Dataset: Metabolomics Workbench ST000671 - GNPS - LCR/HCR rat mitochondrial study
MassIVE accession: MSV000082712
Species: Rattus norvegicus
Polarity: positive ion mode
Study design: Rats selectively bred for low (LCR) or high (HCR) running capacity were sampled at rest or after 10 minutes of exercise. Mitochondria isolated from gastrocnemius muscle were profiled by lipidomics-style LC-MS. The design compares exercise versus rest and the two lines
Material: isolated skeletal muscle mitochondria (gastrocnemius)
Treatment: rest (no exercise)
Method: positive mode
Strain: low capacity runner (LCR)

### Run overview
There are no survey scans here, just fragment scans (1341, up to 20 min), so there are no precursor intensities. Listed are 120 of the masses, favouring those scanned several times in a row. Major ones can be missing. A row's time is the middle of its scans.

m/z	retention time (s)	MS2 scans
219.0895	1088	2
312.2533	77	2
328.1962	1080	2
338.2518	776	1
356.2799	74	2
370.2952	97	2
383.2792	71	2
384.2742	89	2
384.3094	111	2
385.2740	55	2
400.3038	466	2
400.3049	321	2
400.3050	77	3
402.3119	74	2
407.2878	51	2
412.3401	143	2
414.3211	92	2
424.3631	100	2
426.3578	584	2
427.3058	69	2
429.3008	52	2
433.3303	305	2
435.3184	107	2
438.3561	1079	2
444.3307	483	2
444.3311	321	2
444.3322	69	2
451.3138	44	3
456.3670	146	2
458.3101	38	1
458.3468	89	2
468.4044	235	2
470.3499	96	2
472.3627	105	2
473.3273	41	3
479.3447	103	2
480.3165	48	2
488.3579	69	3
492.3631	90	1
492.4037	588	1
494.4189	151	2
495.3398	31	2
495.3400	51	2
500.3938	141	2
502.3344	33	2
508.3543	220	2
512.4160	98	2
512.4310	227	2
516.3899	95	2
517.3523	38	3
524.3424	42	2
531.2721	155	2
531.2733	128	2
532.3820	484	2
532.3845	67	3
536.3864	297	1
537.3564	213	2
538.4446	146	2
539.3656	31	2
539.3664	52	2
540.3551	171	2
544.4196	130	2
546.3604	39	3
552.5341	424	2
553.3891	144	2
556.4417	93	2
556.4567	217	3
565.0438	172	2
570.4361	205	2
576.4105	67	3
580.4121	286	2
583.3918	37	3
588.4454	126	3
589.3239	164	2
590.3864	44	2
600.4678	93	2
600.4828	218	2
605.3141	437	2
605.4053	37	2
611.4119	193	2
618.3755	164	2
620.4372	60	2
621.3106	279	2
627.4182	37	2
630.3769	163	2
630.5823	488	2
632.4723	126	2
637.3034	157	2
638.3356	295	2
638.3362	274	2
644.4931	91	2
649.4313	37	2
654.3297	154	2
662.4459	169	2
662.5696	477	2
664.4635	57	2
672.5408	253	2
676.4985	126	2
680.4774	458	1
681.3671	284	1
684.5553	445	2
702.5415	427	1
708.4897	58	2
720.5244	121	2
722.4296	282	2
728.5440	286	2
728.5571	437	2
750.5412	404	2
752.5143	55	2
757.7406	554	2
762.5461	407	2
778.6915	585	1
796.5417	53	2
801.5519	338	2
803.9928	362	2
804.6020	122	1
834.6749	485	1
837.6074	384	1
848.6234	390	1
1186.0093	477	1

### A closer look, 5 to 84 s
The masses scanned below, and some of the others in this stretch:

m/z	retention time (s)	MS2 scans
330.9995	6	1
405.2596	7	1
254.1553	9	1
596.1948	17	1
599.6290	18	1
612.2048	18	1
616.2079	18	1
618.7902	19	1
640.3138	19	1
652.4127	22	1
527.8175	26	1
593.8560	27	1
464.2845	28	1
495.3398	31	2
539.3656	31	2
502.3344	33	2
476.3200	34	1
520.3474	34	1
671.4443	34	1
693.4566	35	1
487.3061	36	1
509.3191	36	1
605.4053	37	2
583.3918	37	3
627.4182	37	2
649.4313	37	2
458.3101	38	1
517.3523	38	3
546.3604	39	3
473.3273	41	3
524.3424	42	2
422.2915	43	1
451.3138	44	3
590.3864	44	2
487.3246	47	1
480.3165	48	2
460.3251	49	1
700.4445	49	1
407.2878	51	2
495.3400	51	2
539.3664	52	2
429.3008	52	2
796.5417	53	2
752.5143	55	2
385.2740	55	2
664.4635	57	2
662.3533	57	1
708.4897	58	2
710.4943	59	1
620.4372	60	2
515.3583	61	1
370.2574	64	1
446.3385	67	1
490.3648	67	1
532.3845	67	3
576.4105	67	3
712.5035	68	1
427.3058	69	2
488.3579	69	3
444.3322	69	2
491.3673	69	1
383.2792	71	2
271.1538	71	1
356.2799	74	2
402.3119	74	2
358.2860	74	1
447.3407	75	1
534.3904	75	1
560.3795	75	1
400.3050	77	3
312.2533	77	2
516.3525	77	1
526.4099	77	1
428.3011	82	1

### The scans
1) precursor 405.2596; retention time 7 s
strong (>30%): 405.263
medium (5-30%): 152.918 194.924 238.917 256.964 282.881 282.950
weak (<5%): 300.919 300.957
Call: Ion formula probably C22H38NaO5+. This ion alone may not settle the call.

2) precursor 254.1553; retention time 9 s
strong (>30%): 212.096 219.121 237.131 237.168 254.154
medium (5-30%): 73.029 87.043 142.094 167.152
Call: Losses from the precursor: NH3 to 237.131. No formula scored well. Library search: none.

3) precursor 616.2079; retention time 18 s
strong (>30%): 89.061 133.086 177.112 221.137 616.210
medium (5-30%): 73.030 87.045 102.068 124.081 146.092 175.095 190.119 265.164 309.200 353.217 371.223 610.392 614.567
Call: By mass alone: 146.092 C5H12N3O2+, 87.045 C4H7O2+. No formula scored well. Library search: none.

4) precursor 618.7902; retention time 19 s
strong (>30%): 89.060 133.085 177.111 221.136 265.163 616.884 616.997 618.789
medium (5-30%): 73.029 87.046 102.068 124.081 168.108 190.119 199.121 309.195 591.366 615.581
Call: By mass alone: 89.060 C4H9O2+, 73.029 C3H5O2+. No formula scored well. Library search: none.

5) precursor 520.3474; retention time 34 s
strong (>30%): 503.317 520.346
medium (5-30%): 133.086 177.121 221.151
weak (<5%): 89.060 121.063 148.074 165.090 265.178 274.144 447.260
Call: Ion formula probably C26H50NO9+. This ion alone may not settle the call.

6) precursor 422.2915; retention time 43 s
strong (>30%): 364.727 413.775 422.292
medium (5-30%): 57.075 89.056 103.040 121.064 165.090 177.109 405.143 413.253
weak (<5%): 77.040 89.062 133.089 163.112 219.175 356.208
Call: By mass alone: 163.112 C11H15O+, 103.040 C4H7O3+. No formula scored well. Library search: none.

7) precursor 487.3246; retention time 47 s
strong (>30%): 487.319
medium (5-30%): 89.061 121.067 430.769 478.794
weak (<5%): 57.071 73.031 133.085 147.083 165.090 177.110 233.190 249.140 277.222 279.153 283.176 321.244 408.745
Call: No formula scored well. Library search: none.

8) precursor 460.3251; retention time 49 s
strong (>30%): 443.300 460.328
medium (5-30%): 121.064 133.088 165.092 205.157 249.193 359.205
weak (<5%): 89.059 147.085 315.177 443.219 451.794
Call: Losses from the precursor: NH3 to 443.300. By mass alone: 165.092 C10H13O2+, 89.059 C4H9O2+. No formula scored well. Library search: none.

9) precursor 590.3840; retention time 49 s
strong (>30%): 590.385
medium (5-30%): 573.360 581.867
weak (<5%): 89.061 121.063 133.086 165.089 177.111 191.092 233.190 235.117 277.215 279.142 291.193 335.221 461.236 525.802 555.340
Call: Losses from the precursor: NH3 to 573.360. No formula scored well. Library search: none.

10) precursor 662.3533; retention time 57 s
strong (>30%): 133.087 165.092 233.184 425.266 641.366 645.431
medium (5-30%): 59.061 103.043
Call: By mass alone: 165.092 C10H13O2+, 59.061 C2H7N2+. No formula scored well. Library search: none.

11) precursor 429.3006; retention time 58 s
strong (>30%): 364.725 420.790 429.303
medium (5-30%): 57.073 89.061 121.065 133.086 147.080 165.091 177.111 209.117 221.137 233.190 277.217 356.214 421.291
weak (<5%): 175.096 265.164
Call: Ion formula probably C27H41O4+. The call may need more than this one scan.

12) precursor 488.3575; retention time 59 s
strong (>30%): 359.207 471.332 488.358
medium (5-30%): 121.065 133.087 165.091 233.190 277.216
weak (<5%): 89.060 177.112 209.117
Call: [M+NH4]+ of C26H46O7; a weak lead is CC(C)(C)CC(C)(C)c1ccc(OCCOCCOCCOCCOCCOCCO)cc1 or something close to it.
Structure candidates for C26H46O7 [M+NH4]+, most likely first: CC(C)(C)CC(C)(C)c1ccc(OCCOCCOCCOCCOCCOCCO)cc1: 0.46; not listed: 0.54
Fragment ions: 121.065 C8H9O+; 165.091 C10H13O2+; 209.117 C12H17O3+; 233.190 C16H25O+; 359.207 C18H31O7+; 471.332 C26H47O7+; 488.358 C26H50NO7+ (precursor)

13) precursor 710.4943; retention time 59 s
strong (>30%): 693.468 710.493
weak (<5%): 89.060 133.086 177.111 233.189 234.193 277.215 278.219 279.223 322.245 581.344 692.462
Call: Ion formula probably C36H70NO12+. The selected precursor is its M+2 isotope peak.

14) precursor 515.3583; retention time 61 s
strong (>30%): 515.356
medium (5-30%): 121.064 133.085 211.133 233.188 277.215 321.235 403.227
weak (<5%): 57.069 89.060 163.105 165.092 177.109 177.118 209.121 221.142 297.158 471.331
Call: Ion formula probably C28H51O8+. This ion alone may not settle the call.

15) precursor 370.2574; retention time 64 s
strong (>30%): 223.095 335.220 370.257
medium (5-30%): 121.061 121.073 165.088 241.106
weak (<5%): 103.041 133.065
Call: Ion formula probably C20H36NO5+.
Fragment ions: 133.065 C9H9O+; 241.106 C12H17O5+; 335.220 C20H31O4+; 370.257 C20H36NO5+ (precursor)

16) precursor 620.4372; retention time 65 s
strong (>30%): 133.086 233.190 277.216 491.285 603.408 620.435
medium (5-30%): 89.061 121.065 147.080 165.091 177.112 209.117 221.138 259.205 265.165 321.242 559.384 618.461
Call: Tentatively Igepal CA, CC(C)(C)CC(C)(C)c1ccc(OCCOCCOCCOCCOCCOCCOCCOCCOCCO)cc1 (C32H58O10, [M+NH4]+). Likely class: Benzene and substituted derivatives.
Structure candidates for C32H58O10 [M+NH4]+, most likely first: Igepal CA, CC(C)(C)CC(C)(C)c1ccc(OCCOCCOCCOCCOCCOCCOCCOCCOCCO)cc1: 0.55; CCCCCCCCc1ccc(OCCOCCOCCOCCOCCOCCOCCOCCOCCO)cc1: 0.13; not listed: 0.32
Fragment ions: 89.061 C4H9O2+; 121.065 C8H9O+; 133.086 C6H13O3+; 147.080 C10H11O+; 165.091 C10H13O2+; 177.112 C8H17O4+; 209.117 C12H17O3+; 221.138 C10H21O5+; 233.190 C16H25O+; 259.205 C18H27O+; 265.165 C12H25O6+; 277.216 C18H29O2+; 321.242 C20H33O3+; 491.285 C24H43O10+; 559.384 C30H55O9+; 603.408 C32H59O10+; 620.435 C32H62NO10+ (precursor)

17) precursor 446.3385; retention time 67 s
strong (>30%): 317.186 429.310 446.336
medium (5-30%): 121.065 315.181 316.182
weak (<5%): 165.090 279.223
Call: Formula candidates: C26H44N3O3+ 0.40. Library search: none.

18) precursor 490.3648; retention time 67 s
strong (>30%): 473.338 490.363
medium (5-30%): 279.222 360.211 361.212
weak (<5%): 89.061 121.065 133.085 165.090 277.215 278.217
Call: Ion formula probably C26H50NO7+. The selected precursor is its M+2 isotope peak.

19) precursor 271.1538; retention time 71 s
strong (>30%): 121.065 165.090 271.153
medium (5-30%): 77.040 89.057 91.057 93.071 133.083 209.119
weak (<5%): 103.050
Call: Ion formula probably C14H23O5+. This scan alone may not settle the call.

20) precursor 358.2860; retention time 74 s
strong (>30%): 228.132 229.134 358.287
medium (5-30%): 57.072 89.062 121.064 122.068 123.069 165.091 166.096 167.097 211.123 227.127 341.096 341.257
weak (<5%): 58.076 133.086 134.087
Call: Ion formula probably C20H38NO4+. The selected precursor is its M+2 isotope peak.

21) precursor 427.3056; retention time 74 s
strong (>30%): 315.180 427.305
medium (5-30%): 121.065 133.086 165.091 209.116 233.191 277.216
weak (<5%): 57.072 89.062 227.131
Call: Tentatively CC(C)(C)CC(C)(C)c1ccc(OCCOCCOCCOCCOCCO)cc1 (C24H42O6, [M+H]+).
Structure candidates for C24H42O6 [M+H]+, most likely first: CC(C)(C)CC(C)(C)c1ccc(OCCOCCOCCOCCOCCO)cc1: 0.68; CCCCCC(C)(C)c1ccc(OCCOCCOCCOCCOCCO)cc1: 0.07; not listed: 0.25
Fragment ions: 121.065 C8H9O+; 165.091 C10H13O2+; 233.191 C16H25O+; 277.216 C18H29O2+; 315.180 C16H27O6+; 427.305 C24H43O6+ (precursor)

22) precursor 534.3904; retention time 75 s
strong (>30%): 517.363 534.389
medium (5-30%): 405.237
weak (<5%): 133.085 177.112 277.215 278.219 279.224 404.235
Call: Ion formula probably C28H54NO8+. The selected precursor is its M+2 isotope peak.

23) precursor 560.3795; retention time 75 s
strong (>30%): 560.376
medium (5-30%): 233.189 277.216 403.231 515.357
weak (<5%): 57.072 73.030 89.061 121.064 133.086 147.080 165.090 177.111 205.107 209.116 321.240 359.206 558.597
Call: C29H54NO9+; most likely C29H50O9 as [M+NH4]+. No structure assigned.
Structure candidates for C29H50O9 [M+NH4]+, most likely first: CC(C)(C)CC(C)(C)c1ccc(OCCOCCOCCOCCOCCOCCOCCOC=O)cc1 (in silico): 0.12; not listed: 0.88
Fragment ions: 89.061 C4H9O2+; 121.064 C8H9O+; 133.086 C6H13O3+; 147.080 C10H11O+; 165.090 C10H13O2+; 205.107 C9H17O5+; 209.116 C12H17O3+; 233.189 C16H25O+; 277.216 C18H29O2+; 321.240 C20H33O3+; 359.206 C18H31O7+; 403.231 C20H35O8+; 515.357 C28H51O8+; 560.376 C29H54NO9+ (precursor)

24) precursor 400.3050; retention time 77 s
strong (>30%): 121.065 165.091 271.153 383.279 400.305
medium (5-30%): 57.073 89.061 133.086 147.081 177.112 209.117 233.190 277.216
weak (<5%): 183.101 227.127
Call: [M+NH4]+ of C22H38O5; a weak lead is Triton X-45(n=4), CC(C)(C)CC(C)(C)c1ccc(OCCOCCOCCOCCO)cc1 or something close to it.
Structure candidates for C22H38O5 [M+NH4]+, most likely first: Triton X-45(n=4), CC(C)(C)CC(C)(C)c1ccc(OCCOCCOCCOCCO)cc1: 0.40; CCCCCC(C)(C)c1ccc(OCCOCCOCCOCCO)cc1: 0.03; not listed: 0.57
Fragment ions: 121.065 C8H9O+; 147.081 C10H11O+; 165.091 C10H13O2+; 183.101 C10H15O3+; 209.117 C12H17O3+; 227.127 C12H19O4+; 271.153 C14H23O5+; 383.279 C22H39O5+; 400.305 C22H42NO5+ (precursor)

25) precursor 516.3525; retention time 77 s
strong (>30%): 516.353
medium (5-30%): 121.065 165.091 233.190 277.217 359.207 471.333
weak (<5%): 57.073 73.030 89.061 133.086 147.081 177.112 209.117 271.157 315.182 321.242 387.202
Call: Ion formula probably C27H50NO8+.
Structure candidates for C27H46O8 [M+NH4]+, most likely first: CC(C)(C)CC(C)(C)c1ccc(OCCOCCOCCOCCOCCOCCOC=O)cc1 (in silico): 0.17; not listed: 0.83
Fragment ions: 121.065 C8H9O+; 147.081 C10H11O+; 165.091 C10H13O2+; 209.117 C12H17O3+; 233.190 C16H25O+; 277.217 C18H29O2+; 315.182 C16H27O6+; 321.242 C20H33O3+; 359.207 C18H31O7+; 387.202 C19H31O8+; 471.333 C26H47O7+; 516.353 C27H50NO8+ (precursor)

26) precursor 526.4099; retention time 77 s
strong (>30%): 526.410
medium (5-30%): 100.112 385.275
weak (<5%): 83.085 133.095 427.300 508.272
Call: By mass alone: 100.112 C6H14N+, 83.085 C6H11+. No formula scored well. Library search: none.

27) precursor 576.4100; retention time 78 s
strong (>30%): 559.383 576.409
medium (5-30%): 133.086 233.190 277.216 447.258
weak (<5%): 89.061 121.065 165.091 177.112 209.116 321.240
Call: [M+NH4]+ of C30H54O9, probably Anapoe-X-114, CC(C)(C)CC(C)(C)c1ccc(OCCOCCOCCOCCOCCOCCOCCOCCO)cc1.
Structure candidates for C30H54O9 [M+NH4]+, most likely first: Anapoe-X-114, CC(C)(C)CC(C)(C)c1ccc(OCCOCCOCCOCCOCCOCCOCCOCCO)cc1: 0.73; CCCCCCCCc1ccc(OCCOCCOCCOCCOCCOCCOCCOCCO)cc1: 0.04; not listed: 0.23
Fragment ions: 89.061 C4H9O2+ (piece *CCOCCO); 121.065 C8H9O+; 133.086 C6H13O3+ (piece *CCOCCOCCO); 165.091 C10H13O2+; 177.112 C8H17O4+ (piece *CCOCCOCCOCCO); 209.116 C12H17O3+; 233.190 C16H25O+ (piece *CCOc1ccc(C(C)(C)CC(C)(C)C)cc1); 277.216 C18H29O2+ (piece *CCOCCOc1ccc(C(C)(C)CC(C)(C)C)cc1); 447.258 C22H39O9+ (piece *c1ccc(OCCOCCOCCOCCOCCOCCOCCOCCO)cc1); 559.383 C30H55O9+; 576.409 C30H58NO9+ (precursor)

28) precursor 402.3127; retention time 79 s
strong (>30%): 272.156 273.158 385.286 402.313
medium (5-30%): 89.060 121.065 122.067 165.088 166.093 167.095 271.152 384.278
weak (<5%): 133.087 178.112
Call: Ion formula probably C24H40N3O2+.
Fragment ions: 121.065 C8H9O+; 273.158 C16H21N2O2+; 385.286 C24H37N2O2+; 402.313 C24H40N3O2+ (precursor)

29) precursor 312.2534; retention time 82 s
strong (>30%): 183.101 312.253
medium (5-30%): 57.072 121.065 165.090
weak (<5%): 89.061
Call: [M+NH4]+ of C18H30O3, probably NP-40, CC(C)(C)CC(C)(C)c1ccc(OCCOCCO)cc1.
Structure candidates for C18H30O3 [M+NH4]+, most likely first: NP-40, CC(C)(C)CC(C)(C)c1ccc(OCCOCCO)cc1: 0.75; not listed: 0.25
Fragment ions: 121.065 C8H9O+; 165.090 C10H13O2+; 183.101 C10H15O3+ (piece *c1ccc(OCCOCCO)cc1); 312.253 C18H34NO3+ (precursor)

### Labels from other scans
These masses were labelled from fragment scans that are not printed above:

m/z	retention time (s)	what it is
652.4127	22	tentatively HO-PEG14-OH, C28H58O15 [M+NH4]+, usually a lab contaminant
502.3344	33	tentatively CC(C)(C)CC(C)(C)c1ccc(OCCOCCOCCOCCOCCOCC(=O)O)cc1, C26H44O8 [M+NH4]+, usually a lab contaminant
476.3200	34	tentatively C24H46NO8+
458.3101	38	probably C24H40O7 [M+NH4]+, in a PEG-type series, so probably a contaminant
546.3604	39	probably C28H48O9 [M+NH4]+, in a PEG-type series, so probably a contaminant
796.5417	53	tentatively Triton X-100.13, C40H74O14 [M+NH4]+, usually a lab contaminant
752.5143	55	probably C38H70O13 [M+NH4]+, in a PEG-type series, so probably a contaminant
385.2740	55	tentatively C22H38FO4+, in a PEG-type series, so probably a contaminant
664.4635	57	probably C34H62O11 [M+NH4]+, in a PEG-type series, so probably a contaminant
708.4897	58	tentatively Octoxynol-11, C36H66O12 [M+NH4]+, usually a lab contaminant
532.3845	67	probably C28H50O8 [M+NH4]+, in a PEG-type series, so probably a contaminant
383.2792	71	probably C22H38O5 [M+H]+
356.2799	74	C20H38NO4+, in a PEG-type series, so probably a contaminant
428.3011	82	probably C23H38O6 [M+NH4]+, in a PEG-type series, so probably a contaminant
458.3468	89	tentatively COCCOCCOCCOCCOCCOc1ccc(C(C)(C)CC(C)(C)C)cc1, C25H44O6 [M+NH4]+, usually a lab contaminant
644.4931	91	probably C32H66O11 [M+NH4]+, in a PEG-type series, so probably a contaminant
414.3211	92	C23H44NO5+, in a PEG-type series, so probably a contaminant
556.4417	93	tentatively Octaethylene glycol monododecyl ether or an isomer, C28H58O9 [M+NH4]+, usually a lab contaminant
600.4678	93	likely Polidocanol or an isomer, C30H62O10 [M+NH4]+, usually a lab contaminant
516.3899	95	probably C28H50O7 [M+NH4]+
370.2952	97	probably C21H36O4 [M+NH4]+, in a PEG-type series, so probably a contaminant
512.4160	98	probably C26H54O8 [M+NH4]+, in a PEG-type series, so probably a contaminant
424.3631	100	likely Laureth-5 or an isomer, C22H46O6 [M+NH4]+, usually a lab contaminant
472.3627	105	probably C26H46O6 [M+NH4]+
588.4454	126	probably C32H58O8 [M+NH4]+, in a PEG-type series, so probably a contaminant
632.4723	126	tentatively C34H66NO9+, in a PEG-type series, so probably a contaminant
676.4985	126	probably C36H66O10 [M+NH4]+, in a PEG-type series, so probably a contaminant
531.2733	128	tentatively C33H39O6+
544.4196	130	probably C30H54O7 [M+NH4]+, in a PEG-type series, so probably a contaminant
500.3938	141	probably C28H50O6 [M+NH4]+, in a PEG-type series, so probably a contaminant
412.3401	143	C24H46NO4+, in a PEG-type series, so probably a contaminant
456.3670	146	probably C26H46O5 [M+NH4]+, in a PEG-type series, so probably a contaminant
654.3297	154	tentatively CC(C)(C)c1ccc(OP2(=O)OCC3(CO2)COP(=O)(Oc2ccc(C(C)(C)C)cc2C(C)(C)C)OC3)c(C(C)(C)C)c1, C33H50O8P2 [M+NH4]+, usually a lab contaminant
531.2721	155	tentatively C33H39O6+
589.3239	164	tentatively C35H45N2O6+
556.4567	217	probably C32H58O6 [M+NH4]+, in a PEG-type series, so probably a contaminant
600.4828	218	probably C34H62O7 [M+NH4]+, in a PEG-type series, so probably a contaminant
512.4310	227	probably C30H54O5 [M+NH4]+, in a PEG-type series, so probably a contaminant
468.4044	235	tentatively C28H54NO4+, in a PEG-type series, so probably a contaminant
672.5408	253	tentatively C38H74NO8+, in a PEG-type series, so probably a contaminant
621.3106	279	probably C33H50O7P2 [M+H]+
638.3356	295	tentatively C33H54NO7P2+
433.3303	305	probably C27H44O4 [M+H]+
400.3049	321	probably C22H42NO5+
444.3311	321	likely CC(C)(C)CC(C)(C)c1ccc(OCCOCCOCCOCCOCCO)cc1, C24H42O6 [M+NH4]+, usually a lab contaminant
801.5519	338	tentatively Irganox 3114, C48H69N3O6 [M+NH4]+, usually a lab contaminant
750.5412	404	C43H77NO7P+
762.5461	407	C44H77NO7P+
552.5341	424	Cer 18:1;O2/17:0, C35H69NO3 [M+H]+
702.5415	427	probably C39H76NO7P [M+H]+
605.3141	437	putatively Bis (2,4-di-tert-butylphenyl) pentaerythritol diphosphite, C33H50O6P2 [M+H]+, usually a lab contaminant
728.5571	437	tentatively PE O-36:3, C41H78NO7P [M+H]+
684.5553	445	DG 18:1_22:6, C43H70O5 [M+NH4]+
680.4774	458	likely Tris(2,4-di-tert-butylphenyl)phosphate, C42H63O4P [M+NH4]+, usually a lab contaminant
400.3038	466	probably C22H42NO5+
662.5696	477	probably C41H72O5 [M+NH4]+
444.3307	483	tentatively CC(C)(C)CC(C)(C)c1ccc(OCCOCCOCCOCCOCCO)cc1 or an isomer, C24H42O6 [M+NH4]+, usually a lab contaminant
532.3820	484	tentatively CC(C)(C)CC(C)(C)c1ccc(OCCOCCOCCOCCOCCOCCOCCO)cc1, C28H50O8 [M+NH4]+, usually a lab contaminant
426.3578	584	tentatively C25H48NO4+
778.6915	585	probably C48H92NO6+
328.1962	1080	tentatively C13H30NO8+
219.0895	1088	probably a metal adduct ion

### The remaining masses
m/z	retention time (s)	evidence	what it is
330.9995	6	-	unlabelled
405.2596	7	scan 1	tentatively C22H38NaO5+
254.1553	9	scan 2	unlabelled
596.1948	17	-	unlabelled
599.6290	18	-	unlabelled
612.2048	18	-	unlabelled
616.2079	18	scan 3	unlabelled
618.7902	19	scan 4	unlabelled
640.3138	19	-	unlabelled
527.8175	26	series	likely a PEG-type polymer or detergent, one of a series 44.026 Da apart in neutral mass
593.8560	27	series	likely a PEG-type polymer or detergent, one of a series 44.026 Da apart in neutral mass
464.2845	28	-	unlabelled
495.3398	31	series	likely a PEG-type polymer or detergent, one of a series 44.026 Da apart in neutral mass
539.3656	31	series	likely a PEG-type polymer or detergent, one of a series 44.026 Da apart in neutral mass
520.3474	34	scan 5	tentatively C26H50NO9+
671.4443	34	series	likely a PEG-type polymer or detergent, one of a series 44.026 Da apart in neutral mass
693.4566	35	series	likely a PEG-type polymer or detergent, one of a series 44.026 Da apart in neutral mass
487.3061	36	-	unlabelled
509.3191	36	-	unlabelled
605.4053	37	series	likely a PEG-type polymer or detergent, one of a series 44.026 Da apart in neutral mass
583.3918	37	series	likely a PEG-type polymer or detergent, one of a series 44.026 Da apart in neutral mass
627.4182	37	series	likely a PEG-type polymer or detergent, one of a series 44.026 Da apart in neutral mass
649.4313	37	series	likely a PEG-type polymer or detergent, one of a series 44.026 Da apart in neutral mass
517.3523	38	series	likely a PEG-type polymer or detergent, one of a series 44.026 Da apart in neutral mass
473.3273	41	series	likely a PEG-type polymer or detergent, one of a series 44.026 Da apart in neutral mass
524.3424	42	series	likely a PEG-type polymer or detergent, one of a series 44.026 Da apart in neutral mass
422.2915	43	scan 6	unlabelled
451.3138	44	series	likely a PEG-type polymer or detergent, one of a series 44.026 Da apart in neutral mass
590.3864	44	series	likely a PEG-type polymer or detergent, one of a series 44.026 Da apart in neutral mass
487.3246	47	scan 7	unlabelled
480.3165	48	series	likely a PEG-type polymer or detergent, one of a series 44.026 Da apart in neutral mass
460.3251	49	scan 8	unlabelled
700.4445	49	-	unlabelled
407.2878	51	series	likely a PEG-type polymer or detergent, one of a series 44.026 Da apart in neutral mass
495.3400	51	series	likely a PEG-type polymer or detergent, one of a series 44.026 Da apart in neutral mass
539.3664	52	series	likely a PEG-type polymer or detergent, one of a series 44.026 Da apart in neutral mass
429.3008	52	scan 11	tentatively C27H41O4+, in a PEG-type series, so probably a contaminant
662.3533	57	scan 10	unlabelled
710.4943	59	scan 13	perhaps an isotope peak of C36H70NO12+
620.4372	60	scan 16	tentatively Igepal CA, C32H58O10 [M+NH4]+, usually a lab contaminant
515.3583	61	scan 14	tentatively C28H51O8+
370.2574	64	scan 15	tentatively C20H36NO5+, in a PEG-type series, so probably a contaminant
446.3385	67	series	likely a PEG-type polymer or detergent, one of a series 44.026 Da apart in neutral mass
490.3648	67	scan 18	perhaps an isotope peak of C26H50NO7+, in a PEG-type series, so probably a contaminant
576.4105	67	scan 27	likely Anapoe-X-114, C30H54O9 [M+NH4]+, usually a lab contaminant
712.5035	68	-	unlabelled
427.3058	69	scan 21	tentatively CC(C)(C)CC(C)(C)c1ccc(OCCOCCOCCOCCOCCO)cc1, C24H42O6 [M+H]+, usually a lab contaminant
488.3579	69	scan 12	tentatively CC(C)(C)CC(C)(C)c1ccc(OCCOCCOCCOCCOCCOCCO)cc1 or an isomer, C26H46O7 [M+NH4]+, usually a lab contaminant
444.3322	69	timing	probably [M+NH4]+ of the molecule that gives 427.3058 (tentatively CC(C)(C)CC(C)(C)c1ccc(OCCOCCOCCOCCOCCO)cc1), usually a lab contaminant
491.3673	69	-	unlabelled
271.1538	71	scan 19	tentatively C14H23O5+
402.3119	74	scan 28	tentatively C24H40N3O2+
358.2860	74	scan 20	perhaps an isotope peak of C20H38NO4+, in a PEG-type series, so probably a contaminant
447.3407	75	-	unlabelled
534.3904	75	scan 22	perhaps an isotope peak of C28H54NO8+, in a PEG-type series, so probably a contaminant
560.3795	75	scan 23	probably C29H50O9 [M+NH4]+, in a PEG-type series, so probably a contaminant
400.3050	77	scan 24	tentatively Triton X-45(n=4) or an isomer, C22H38O5 [M+NH4]+, usually a lab contaminant
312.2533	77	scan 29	likely NP-40, C18H30O3 [M+NH4]+, usually a lab contaminant
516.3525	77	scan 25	tentatively C27H50NO8+, in a PEG-type series, so probably a contaminant
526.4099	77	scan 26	unlabelled
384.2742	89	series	likely a PEG-type polymer or detergent, one of a series 44.026 Da apart in neutral mass
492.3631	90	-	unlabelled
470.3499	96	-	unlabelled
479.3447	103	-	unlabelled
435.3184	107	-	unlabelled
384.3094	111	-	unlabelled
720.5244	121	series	likely a PEG-type polymer or detergent, one of a series 44.026 Da apart in neutral mass
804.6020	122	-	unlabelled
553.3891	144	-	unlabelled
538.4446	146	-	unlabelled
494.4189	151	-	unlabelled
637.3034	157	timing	probably [M+H]+ of the molecule that gives 654.3297 (C33H50O8P2), usually a lab contaminant
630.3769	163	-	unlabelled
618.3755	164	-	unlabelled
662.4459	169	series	likely a PEG-type polymer or detergent, one of a series 44.026 Da apart in neutral mass
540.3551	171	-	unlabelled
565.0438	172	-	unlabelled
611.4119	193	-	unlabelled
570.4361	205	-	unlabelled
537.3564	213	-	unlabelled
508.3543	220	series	likely a PEG-type polymer or detergent, one of a series 44.026 Da apart in neutral mass
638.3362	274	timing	probably [M+NH4]+ of the molecule that gives 621.3106 (C33H50O7P2)
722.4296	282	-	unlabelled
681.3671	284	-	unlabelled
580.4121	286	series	likely a PEG-type polymer or detergent, one of a series 44.026 Da apart in neutral mass
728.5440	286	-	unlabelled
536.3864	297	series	likely a PEG-type polymer or detergent, one of a series 44.026 Da apart in neutral mass
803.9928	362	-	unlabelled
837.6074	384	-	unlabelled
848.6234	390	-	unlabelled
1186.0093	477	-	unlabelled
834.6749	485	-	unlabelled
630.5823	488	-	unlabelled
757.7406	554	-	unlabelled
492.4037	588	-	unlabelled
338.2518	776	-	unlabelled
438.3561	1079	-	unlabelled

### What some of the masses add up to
- At 69 s, 2 masses probably come from one molecule, tentatively CC(C)(C)CC(C)(C)c1ccc(OCCOCCOCCOCCOCCO)cc1 (C24H42O6), usually a lab contaminant: 427.3058 [M+H]+ and 444.3322 [M+NH4]+.
- At 154 s, 2 masses probably come from one molecule, tentatively CC(C)(C)c1ccc(OP2(=O)OCC3(CO2)COP(=O)(Oc2ccc(C(C)(C)C)cc2C(C)(C)C)OC3)c(C(C)(C)C)c1 (C33H50O8P2), usually a lab contaminant: 654.3297 [M+NH4]+ and 637.3034 [M+H]+.
- At 279 s, 2 masses probably come from one molecule, C33H50O7P2: 621.3106 [M+H]+ and 638.3362 [M+NH4]+.